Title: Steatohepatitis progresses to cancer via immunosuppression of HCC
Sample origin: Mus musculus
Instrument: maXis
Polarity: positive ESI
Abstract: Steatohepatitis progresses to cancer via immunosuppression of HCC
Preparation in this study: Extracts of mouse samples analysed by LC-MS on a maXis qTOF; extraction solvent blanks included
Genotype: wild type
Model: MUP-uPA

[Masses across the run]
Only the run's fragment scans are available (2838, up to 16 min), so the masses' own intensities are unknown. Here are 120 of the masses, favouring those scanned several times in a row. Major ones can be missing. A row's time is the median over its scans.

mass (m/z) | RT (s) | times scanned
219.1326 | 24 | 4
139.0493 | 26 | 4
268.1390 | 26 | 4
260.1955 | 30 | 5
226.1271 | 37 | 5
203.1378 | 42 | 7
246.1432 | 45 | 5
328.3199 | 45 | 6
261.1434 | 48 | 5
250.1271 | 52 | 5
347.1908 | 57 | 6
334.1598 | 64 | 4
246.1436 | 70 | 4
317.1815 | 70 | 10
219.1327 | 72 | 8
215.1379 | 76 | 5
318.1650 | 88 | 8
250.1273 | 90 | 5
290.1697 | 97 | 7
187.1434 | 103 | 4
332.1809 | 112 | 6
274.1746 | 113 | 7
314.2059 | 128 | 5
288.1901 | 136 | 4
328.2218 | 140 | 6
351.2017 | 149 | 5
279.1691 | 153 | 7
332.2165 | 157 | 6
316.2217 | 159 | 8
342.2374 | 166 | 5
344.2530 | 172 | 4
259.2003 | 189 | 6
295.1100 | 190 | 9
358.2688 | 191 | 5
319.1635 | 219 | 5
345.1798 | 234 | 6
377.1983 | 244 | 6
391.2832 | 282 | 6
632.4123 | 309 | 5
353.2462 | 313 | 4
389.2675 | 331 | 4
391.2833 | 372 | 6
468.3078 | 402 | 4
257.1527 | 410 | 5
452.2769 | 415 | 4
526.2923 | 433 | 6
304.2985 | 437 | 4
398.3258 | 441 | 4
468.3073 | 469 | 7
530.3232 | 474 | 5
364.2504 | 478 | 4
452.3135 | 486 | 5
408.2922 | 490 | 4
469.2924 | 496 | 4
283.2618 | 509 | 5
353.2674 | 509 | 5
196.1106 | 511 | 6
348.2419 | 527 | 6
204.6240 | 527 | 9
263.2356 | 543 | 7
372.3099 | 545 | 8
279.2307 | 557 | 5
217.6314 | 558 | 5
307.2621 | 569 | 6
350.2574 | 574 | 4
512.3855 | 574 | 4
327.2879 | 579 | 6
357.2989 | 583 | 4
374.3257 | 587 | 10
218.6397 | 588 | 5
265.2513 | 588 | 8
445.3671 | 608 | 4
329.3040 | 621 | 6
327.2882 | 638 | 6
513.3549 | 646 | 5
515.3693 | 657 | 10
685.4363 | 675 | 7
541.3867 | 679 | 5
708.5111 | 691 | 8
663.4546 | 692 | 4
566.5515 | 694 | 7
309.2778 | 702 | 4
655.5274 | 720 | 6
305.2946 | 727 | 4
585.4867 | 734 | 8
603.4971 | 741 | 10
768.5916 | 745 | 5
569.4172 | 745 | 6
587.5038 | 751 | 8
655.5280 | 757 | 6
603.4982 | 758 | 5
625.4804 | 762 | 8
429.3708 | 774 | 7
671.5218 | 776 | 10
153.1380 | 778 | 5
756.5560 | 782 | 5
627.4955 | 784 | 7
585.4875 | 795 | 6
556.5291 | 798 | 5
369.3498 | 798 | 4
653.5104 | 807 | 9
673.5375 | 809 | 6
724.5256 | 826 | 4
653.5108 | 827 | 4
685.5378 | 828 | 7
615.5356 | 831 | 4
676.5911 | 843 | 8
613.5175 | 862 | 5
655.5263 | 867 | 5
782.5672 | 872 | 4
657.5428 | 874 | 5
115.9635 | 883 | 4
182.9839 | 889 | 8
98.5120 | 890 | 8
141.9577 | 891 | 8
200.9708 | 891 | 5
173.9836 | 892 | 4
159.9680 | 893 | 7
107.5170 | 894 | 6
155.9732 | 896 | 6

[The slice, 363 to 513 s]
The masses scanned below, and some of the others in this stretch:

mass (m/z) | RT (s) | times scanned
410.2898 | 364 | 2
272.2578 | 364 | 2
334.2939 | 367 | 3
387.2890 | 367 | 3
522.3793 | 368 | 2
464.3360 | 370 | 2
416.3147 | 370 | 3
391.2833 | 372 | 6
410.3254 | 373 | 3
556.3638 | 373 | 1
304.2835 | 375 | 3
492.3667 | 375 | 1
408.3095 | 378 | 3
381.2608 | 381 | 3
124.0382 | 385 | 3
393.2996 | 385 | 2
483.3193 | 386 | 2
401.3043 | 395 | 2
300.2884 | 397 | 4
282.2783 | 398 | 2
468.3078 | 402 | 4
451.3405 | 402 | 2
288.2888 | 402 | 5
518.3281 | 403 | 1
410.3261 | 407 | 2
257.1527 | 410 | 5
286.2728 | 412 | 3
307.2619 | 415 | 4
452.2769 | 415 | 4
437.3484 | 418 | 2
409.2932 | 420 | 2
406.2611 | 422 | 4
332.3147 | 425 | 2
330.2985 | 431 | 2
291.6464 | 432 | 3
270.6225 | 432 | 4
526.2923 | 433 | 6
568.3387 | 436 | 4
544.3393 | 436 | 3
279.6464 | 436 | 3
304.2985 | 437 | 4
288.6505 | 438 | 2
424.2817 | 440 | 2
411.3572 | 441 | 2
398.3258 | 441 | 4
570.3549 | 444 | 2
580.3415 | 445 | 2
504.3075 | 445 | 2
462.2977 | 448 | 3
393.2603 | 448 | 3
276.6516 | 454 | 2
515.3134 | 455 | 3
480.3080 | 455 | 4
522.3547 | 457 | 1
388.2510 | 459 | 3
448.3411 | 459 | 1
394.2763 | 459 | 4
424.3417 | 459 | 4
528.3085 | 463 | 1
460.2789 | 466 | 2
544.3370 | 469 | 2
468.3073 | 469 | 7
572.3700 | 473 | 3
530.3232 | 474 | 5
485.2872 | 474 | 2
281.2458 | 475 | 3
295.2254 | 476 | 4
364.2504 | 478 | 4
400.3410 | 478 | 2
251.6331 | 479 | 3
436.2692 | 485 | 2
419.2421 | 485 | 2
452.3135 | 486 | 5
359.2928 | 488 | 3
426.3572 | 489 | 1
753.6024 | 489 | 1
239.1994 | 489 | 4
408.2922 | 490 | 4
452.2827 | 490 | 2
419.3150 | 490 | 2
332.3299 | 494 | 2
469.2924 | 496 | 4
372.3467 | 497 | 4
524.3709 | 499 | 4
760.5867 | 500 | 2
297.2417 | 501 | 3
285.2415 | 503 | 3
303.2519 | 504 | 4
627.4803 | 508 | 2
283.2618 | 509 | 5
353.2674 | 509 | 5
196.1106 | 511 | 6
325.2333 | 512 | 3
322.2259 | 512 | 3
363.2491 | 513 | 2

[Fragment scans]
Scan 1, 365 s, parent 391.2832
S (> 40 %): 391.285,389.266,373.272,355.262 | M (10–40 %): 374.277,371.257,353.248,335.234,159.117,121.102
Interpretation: The ion is C24H39O4+. (p = 1.00).
Annotated peaks: 391.285 C24H39O4+ precursor | 373.272 C24H37O3+ (H2O lost) | 355.262 C24H35O2+ (2 H2O lost) | 159.117 C12H15+ | 121.102 C9H13+

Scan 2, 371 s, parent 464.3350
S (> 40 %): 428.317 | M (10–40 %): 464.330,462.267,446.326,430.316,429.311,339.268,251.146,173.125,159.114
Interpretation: The ion is C27H46NO5+. (p = 0.98). Likely class: Steroids and steroid derivatives.
Annotated peaks: 464.330 C27H46NO5+ precursor | 446.326 C27H44NO4+ (H2O lost) | 428.317 C27H42NO3+ (2 H2O lost) | 339.268 C24H35O+

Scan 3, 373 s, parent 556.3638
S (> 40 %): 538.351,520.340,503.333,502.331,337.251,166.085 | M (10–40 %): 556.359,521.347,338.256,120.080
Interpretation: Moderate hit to Phe-CA, CC(CCC(=O)NC(Cc1ccccc1)C(=O)O)C1CCC2C3C(O)CC4CC(O)CCC4(C)C3CC(O)C12C; C33H49NO6 as [M+H]+. The formula is firmer than the structure.
Annotated peaks: 556.359 C33H50NO6+ precursor | 520.340 C33H46NO4+ (2 H2O lost) | 502.331 C33H44NO3+ (3 H2O lost) | 337.251 C24H33O+ | 166.085 C9H12NO2+ | 120.080 C8H10N+

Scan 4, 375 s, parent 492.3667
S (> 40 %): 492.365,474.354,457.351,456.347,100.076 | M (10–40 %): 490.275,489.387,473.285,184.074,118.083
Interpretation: The ion is C29H50NO5+. (p = 0.96).
Ranked candidates for C29H49NO5 [M+H]+: CCC(NC(=O)CCC(C)C1CCC2C3C(O)CC4CC(O)CCC4(C)C3CCC12C)C(=O)OC (0.10) | COC(=O)C(C)CNC(=O)CCC(C)C1CCC2C3C(O)CC4CC(O)CCC4(C)C3CCC12C (0.07) | CC(CCC(=O)NCCCCC(=O)O)C1CCC2C3CCC4CC(O)CCC4(C)C3CC(O)C12C (in silico) (0.04) | something else (0.79)
Annotated peaks: 492.365 C29H50NO5+ precursor | 474.354 C29H48NO4+ (H2O lost) | 456.347 C29H46NO3+ (2 H2O lost) | 100.076 C5H10NO+

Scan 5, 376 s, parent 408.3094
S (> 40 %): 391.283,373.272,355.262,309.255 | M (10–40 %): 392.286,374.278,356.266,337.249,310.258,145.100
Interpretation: C24H38O4, [M+NH4]+: 12-Ketolithocholic acid or an isomer (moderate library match). CC(CCC(=O)O)C1CCC2C3CCC4CC(O)CCC4(C)C3CC(=O)C12C.
Annotated peaks: 391.283 C24H39O4+ (NH3 lost) | 373.272 C24H37O3+ (H2O + NH3 lost) | 355.262 C24H35O2+ (2 H2O + NH3 lost) | 337.249 C24H33O+ | 309.255 C23H33+

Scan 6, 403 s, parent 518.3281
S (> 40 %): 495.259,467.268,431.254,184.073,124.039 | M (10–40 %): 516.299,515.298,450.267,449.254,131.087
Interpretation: The ion is C26H49NO7P+. A better scan would help confirm this.

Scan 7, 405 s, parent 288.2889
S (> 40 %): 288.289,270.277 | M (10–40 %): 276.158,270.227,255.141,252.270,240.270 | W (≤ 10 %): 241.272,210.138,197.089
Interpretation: Ion formula probably C17H38NO2+. (p = 0.87).
Annotated peaks: 288.289 C17H38NO2+ precursor | 270.277 C17H36NO+ (H2O lost) | 252.270 C17H34N+ (2 H2O lost) | 240.270 C16H34N+ (CH4O2 lost)

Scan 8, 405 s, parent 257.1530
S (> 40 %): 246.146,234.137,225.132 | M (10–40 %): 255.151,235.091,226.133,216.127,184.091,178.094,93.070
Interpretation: Fragments with one fitting formula: 93.070 C7H9+.

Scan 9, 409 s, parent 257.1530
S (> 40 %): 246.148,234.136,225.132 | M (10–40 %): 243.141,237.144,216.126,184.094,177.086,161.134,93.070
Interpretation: Fragments with one fitting formula: 93.070 C7H9+.

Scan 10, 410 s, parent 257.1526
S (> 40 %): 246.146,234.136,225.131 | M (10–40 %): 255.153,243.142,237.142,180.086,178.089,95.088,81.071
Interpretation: Fragments with one fitting formula: 81.071 C6H9+.

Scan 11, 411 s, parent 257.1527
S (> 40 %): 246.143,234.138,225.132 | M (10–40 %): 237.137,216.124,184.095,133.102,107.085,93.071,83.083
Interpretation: Fragments with one fitting formula: 107.085 C8H11+, 93.071 C7H9+.

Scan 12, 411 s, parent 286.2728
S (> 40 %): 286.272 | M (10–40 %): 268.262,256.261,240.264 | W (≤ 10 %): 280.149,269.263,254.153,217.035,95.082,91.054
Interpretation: The ion is C17H36NO2+.

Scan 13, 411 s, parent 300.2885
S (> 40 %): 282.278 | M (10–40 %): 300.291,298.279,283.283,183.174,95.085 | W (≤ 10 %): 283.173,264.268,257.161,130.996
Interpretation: C18H38NO2+; most likely C18H37NO2 as [M+H]+. No structure assigned. (p = 0.79).
Annotated peaks: 300.291 C18H38NO2+ precursor | 282.278 C18H36NO+ (H2O lost) | 264.268 C18H34N+ (2 H2O lost) | 183.174 C12H23O+ | 95.085 C7H11+

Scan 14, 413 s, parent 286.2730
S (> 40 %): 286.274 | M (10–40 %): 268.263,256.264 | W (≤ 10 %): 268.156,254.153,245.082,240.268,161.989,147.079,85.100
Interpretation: Ion formula probably C17H36NO2+.

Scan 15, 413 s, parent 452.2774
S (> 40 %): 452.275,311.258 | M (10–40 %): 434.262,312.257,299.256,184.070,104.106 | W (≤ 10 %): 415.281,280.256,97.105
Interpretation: Ion formula probably C21H43NO7P+. (p = 0.80).
Annotated peaks: 452.275 C21H43NO7P+ precursor | 434.262 C21H41NO6P+ (H2O lost) | 311.258 C19H35O3+ | 299.256 C18H35O3+ | 104.106 C5H14NO+

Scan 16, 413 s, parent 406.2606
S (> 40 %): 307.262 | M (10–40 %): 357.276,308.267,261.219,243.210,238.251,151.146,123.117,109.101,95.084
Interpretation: Ion formula probably C20H40NO5S+. A better scan would help confirm this. (p = 0.81).
Annotated peaks: 307.262 C20H35O2+ | 261.219 C18H29O+ | 243.210 C18H27+ | 238.251 C16H32N+ | 151.146 C11H19+ | 123.117 C9H15+ | 109.101 C8H13+ | 95.084 C7H11+

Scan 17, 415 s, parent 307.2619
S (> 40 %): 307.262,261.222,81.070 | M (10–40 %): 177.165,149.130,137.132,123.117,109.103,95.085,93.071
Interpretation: Probably FA 18:3 ethyl ester, C20H34O2, as [M+H]+. (p = 0.77).
Annotated peaks: 307.262 C20H35O2+ precursor | 261.222 C18H29O+ (C2H6O lost) | 177.165 C13H21+ | 137.132 C10H17+ | 123.117 C9H15+ | 95.085 C7H11+ | 93.071 C7H9+ | 81.070 C6H9+

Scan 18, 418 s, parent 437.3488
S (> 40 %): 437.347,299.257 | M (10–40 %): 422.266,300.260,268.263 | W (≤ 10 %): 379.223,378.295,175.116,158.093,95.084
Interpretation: Probably FA 18:2 amide of arginine, C24H44N4O3, as [M+H]+. (p = 0.85).
Annotated peaks: 437.347 C24H45N4O3+ precursor | 299.257 C18H35O3+ | 268.263 C17H34NO+ | 95.084 C7H11+

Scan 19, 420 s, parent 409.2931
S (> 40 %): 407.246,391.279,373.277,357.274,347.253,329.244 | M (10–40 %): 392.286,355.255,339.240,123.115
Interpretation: Unknown.

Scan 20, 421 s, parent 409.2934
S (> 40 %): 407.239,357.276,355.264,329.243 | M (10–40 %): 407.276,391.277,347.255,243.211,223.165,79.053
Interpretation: Ion formula probably C24H41O5+. Much of the strong signal is not assigned to this ion.

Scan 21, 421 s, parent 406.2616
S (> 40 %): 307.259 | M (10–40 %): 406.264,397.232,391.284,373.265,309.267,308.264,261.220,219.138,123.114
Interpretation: Ion formula probably C20H40NO5S+. A better scan would help confirm this.

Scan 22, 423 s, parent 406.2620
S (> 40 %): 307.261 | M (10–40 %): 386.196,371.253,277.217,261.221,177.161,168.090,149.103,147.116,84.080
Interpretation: Ion formula probably C20H40NO5S+. A better scan would help confirm this. (p = 0.79).
Annotated peaks: 307.261 C20H35O2+ | 147.116 C11H15+ | 84.080 C5H10N+

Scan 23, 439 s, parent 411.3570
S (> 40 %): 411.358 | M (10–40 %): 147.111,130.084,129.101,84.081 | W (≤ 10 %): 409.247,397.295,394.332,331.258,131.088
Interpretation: C24H47N2O3+; most likely C24H46N2O3 as [M+H]+. No structure assigned. (p = 0.90). Likely class: Carboxylic acids and derivatives.
Annotated peaks: 411.358 C24H47N2O3+ precursor | 394.332 C24H44NO3+ (NH3 lost) | 147.111 C6H15N2O2+ | 130.084 C6H12NO2+ | 129.101 C6H13N2O+ | 84.081 C5H10N+

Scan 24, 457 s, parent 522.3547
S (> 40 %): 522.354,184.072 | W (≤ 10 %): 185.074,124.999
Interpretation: The ion is C26H53NO7P+. (p = 1.00).
Annotated peaks: 522.354 C26H53NO7P+ precursor | 184.072 C5H15NO4P+ | 124.999 C2H6O4P+

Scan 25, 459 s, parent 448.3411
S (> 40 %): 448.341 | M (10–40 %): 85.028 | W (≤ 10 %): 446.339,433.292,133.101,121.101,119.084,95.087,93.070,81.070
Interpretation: The ion is C27H46NO4+. (p = 0.98).
Annotated peaks: 133.101 C10H13+ | 121.101 C9H13+ | 119.084 C9H11+ | 95.087 C7H11+ | 93.070 C7H9+ | 85.028 C4H5O2+ | 81.070 C6H9+

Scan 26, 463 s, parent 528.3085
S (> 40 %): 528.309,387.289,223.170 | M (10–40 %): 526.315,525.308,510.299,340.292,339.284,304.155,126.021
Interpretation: LPE 22:5, C27H46NO7P, [M+H]+; lysophosphatidylethanolamine by its class-specific fragments.
Annotated peaks: 528.309 C27H47NO7P+ precursor | 510.299 C27H45NO6P+ (H2O lost) | 387.289 C25H39O3+ | 304.155 C17H22NO4+ | 223.170 C14H23O2+

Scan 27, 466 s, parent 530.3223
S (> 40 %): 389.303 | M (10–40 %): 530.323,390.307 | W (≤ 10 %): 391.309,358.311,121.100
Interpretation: [M+H]+ of LPE 22:4, C27H48NO7P (rule-based lipid annotation).
Annotated peaks: 530.323 C27H49NO7P+ precursor | 389.303 C25H41O3+

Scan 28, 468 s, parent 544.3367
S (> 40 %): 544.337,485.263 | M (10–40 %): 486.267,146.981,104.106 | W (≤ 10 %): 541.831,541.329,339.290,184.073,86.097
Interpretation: Level 3: C26H52NO7P | [M+Na]+ | LPC 18:1 or isomer.
Annotated peaks: 544.337 C26H52NNaO7P+ precursor | 485.263 C23H43NaO7P+ (C3H9N lost) | 339.290 C21H39O3+ | 146.981 C2H5NaO4P+ | 104.106 C5H14NO+ | 86.097 C5H12N+

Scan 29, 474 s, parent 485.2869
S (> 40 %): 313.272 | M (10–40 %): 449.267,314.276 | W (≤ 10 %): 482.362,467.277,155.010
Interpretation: [M+H]+ of LPG 16:0, C22H45O9P; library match, given at the level the spectrum supports.
Annotated peaks: 449.267 C22H42O7P+ (2 H2O lost) | 313.272 C19H37O3+ | 155.010 C3H8O5P+

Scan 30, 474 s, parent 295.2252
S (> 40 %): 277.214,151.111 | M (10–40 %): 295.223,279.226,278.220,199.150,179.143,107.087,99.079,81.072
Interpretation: The ion is C18H31O3+. (p = 0.99).
Annotated peaks: 295.223 C18H31O3+ precursor | 277.214 C18H29O2+ (H2O lost) | 179.143 C12H19O+ | 151.111 C10H15O+ | 99.079 C6H11O+

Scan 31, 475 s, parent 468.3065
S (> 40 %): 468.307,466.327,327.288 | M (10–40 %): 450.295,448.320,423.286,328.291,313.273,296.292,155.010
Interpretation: [M+H]+ of LPE 17:0, C22H46NO7P (rule-based lipid annotation). Branching and the place of the chain on the backbone are not determined.
Annotated peaks: 468.307 C22H47NO7P+ precursor | 450.295 C22H45NO6P+ (H2O lost) | 423.286 C21H44O6P+ (CH3NO lost) | 327.288 C20H39O3+ | 313.273 C19H37O3+ | 296.292 C19H38NO+ | 155.010 C3H8O5P+

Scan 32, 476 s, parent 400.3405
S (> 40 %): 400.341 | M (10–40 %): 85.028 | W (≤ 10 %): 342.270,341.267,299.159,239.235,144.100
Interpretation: acylcarnitine; CAR 16:0; C23H45NO4; [M+H]+.
Annotated peaks: 400.341 C23H46NO4+ precursor | 341.267 C20H37O4+ (C3H9N lost) | 239.235 C16H31O+ | 85.028 C4H5O2+

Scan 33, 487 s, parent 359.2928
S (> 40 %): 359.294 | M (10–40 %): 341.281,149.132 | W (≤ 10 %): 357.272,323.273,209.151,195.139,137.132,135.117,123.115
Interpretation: The ion is C24H39O2+. (p = 0.99).
Annotated peaks: 359.294 C24H39O2+ precursor | 341.281 C24H37O+ (H2O lost) | 323.273 C24H35+ (2 H2O lost) | 209.151 C13H21O2+ | 195.139 C12H19O2+ | 149.132 C11H17+ | 137.132 C10H17+ | 135.117 C10H15+ | 123.115 C9H15+

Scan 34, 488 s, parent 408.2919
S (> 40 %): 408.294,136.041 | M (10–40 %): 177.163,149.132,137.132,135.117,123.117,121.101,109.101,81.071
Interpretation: C24H42NO2S+; most likely C24H41NO2S as [M+H]+. No structure assigned. (p = 0.95).
Ranked candidates for C24H41NO2S [M+H]+: COC(=O)C(N)CSCC=C(C)CCC=C(C)CCC=C(C)CCC=C(C)C (0.33) | COC(=O)C(CS)NCC=C(C)CCC=C(C)CCC=C(C)CCC=C(C)C (0.05) | COC(=O)C(N)CSC(C=C(C)CCC=C(C)C)CC=C(C)CCC=C(C)C (0.03) | something else (0.59)
Annotated peaks: 408.294 C24H42NO2S+ precursor | 177.163 C13H21+ | 149.132 C11H17+ | 137.132 C10H17+ | 136.041 C4H10NO2S+ | 135.117 C10H15+ | 123.117 C9H15+ | 121.101 C9H13+ | 109.101 C8H13+ | 81.071 C6H9+

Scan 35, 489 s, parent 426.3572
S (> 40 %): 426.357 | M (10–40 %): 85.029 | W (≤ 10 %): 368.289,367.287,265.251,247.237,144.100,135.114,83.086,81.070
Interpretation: CAR 18:1, C25H47NO4, [M+H]+; acylcarnitine by its class-specific fragments.
Annotated peaks: 426.357 C25H48NO4+ precursor | 265.251 C18H33O+ | 144.100 C7H14NO2+ | 85.029 C4H5O2+ | 81.070 C6H9+

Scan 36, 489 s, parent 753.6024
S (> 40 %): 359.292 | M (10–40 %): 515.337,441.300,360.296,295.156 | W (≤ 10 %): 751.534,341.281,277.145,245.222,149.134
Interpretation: The ion is C48H81O6+. (p = 0.91).
Annotated peaks: 515.337 C31H47O6+ | 441.300 C28H41O4+ | 359.292 C24H39O2+ | 341.281 C24H37O+ | 295.156 C16H23O5+ | 277.145 C16H21O4+

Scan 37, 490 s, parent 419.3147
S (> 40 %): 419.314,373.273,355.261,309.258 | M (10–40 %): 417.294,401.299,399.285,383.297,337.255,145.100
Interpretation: C26H43O4+; most likely C26H42O4 as [M+H]+. No structure assigned. (p = 0.91).
Ranked candidates for C26H42O4 [M+H]+: CCOC(=O)CCC(C)C1CCC2C3CCC4CC(O)CCC4(C)C3CC(=O)C12C (in silico) (0.10) | something else (0.90)
Annotated peaks: 419.314 C26H43O4+ precursor | 373.273 C24H37O3+ (C2H6O lost) | 355.261 C24H35O2+ | 309.258 C23H33+ | 145.100 C11H13+

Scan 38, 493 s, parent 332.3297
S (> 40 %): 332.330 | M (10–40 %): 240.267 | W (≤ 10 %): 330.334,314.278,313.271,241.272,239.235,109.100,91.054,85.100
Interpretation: Benzyl-dimethyl-tetradecylammonium, CCCCCCCCCCCCCC[N+](C)(C)Cc1ccccc1 or a close isomer (C23H42N, [M]+). (p = 0.92).
Annotated peaks: 332.330 C23H42N+ precursor | 240.267 C16H34N+ (C7H8 lost) | 109.100 C8H13+ | 91.054 C7H7+ | 85.100 C6H13+

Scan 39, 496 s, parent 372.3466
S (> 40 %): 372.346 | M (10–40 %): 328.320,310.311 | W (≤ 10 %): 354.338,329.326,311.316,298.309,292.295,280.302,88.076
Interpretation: The ion is C22H46NO3+. (p = 0.99).
Annotated peaks: 372.346 C22H46NO3+ precursor | 354.338 C22H44NO2+ (H2O lost) | 328.320 C20H42NO2+ (C2H4O lost) | 310.311 C20H40NO+ (C2H6O2 lost) | 298.309 C19H40NO+ (C3H6O2 lost) | 88.076 C4H10NO+

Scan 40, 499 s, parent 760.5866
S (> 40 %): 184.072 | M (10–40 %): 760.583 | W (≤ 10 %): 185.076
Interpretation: Lipid: PC 34:1 (C42H82NO8P, [M+H]+).
Annotated peaks: 760.583 C42H83NO8P+ precursor | 184.072 C5H15NO4P+

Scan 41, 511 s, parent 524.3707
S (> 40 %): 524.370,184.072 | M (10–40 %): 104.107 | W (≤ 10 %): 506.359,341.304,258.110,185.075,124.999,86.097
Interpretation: LPC 18:0, C26H54NO7P, [M+H]+; lysophosphatidylcholine by its class-specific fragments.
Annotated peaks: 524.370 C26H55NO7P+ precursor | 506.359 C26H53NO6P+ (H2O lost) | 341.304 C21H41O3+ | 184.072 C5H15NO4P+ | 124.999 C2H6O4P+ | 104.107 C5H14NO+

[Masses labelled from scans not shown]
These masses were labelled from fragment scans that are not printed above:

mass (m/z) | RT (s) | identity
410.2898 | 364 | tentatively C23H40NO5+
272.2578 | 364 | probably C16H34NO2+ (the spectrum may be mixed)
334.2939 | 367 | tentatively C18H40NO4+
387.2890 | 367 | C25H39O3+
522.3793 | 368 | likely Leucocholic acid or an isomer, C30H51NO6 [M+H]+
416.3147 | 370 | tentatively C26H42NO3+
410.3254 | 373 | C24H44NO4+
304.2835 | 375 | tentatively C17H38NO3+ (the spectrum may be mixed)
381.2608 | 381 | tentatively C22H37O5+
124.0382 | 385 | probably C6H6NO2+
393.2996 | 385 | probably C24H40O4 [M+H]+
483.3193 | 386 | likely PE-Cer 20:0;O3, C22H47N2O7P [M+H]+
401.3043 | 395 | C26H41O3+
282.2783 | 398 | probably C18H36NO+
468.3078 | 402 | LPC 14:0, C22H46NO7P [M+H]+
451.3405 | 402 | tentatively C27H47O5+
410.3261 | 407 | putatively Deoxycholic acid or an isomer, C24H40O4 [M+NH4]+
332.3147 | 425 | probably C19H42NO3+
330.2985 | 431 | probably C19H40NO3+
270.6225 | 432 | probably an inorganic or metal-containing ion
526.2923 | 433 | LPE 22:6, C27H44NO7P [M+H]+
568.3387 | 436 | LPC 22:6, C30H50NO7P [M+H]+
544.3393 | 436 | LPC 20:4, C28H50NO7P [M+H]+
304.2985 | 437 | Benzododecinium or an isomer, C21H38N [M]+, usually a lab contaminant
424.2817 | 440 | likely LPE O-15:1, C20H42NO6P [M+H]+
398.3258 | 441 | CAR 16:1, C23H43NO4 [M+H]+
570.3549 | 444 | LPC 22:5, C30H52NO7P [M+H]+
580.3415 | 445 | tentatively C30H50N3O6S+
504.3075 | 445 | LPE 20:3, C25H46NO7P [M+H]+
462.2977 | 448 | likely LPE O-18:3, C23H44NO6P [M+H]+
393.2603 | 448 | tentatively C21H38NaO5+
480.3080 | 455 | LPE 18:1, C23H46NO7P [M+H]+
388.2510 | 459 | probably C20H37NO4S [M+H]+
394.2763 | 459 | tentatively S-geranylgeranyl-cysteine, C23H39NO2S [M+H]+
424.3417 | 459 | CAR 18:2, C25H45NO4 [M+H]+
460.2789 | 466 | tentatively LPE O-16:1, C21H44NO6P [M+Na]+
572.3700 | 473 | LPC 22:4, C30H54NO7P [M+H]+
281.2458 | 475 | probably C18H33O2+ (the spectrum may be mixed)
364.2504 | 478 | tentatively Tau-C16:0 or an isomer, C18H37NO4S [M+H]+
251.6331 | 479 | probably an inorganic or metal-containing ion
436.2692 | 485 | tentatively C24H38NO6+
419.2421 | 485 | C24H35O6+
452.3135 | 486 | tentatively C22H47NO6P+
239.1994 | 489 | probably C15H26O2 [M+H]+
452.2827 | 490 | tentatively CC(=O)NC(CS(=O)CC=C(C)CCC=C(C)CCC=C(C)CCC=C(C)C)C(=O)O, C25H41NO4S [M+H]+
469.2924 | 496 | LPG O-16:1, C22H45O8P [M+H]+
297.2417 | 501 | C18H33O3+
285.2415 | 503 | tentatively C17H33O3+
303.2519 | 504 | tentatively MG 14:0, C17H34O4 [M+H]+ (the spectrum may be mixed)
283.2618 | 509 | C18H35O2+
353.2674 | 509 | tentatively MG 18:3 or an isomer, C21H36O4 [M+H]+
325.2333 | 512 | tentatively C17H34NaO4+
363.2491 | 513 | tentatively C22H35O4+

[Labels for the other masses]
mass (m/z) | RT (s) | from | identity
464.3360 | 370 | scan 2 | C27H46NO5+
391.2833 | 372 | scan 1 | C24H39O4+
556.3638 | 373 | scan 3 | tentatively Phe-CA or an isomer, C33H49NO6 [M+H]+
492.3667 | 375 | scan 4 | C29H50NO5+
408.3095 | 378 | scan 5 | tentatively 12-Ketolithocholic acid or an isomer, C24H38O4 [M+NH4]+
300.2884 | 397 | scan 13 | probably C18H37NO2 [M+H]+
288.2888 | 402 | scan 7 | tentatively C17H38NO2+
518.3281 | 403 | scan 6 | probably C26H49NO7P+
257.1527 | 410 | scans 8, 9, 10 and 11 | no label
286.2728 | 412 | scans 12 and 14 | probably C17H36NO2+
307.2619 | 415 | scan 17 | likely FA 18:3 ethyl ester, C20H34O2 [M+H]+
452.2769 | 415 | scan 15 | tentatively C21H43NO7P+
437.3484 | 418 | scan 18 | likely FA 18:2 amide of arginine, C24H44N4O3 [M+H]+
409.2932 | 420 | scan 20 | tentatively C24H41O5+ (the spectrum may be mixed)
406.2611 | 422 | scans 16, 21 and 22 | tentatively C20H40NO5S+
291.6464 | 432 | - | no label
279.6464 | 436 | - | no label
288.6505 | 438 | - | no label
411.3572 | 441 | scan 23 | probably C24H46N2O3 [M+H]+
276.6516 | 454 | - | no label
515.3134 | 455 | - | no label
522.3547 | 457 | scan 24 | C26H53NO7P+
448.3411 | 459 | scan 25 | C27H46NO4+
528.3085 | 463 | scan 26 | LPE 22:5, C27H46NO7P [M+H]+
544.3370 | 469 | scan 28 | tentatively LPC 18:1 or an isomer, C26H52NO7P [M+Na]+
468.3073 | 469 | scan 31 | LPE 17:0, C22H46NO7P [M+H]+
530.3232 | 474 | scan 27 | LPE 22:4, C27H48NO7P [M+H]+
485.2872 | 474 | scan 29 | putatively LPG 16:0, C22H45O9P [M+H]+
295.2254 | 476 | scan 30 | C18H31O3+
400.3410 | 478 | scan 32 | CAR 16:0, C23H45NO4 [M+H]+
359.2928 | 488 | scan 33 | C24H39O2+
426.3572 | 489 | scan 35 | CAR 18:1, C25H47NO4 [M+H]+
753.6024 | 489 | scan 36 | C48H81O6+
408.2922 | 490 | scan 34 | probably C24H41NO2S [M+H]+
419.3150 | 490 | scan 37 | probably C26H42O4 [M+H]+
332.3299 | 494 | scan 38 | Benzyl-dimethyl-tetradecylammonium or an isomer, C23H42N [M]+, usually a lab contaminant
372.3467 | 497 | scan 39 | C22H46NO3+
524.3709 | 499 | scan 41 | LPC 18:0, C26H54NO7P [M+H]+
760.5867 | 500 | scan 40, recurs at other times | PC 34:1, C42H82NO8P [M+H]+ (perhaps background, or a peak's tail)
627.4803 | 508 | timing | probably [2M+Na]+ of the molecule that gives 303.2519 (tentatively MG 14:0)
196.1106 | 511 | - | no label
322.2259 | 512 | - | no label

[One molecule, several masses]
- At 504 s, 2 masses probably come from one molecule, tentatively MG 14:0 (C17H34O4): 303.2519 [M+H]+ and 627.4803 [2M+Na]+.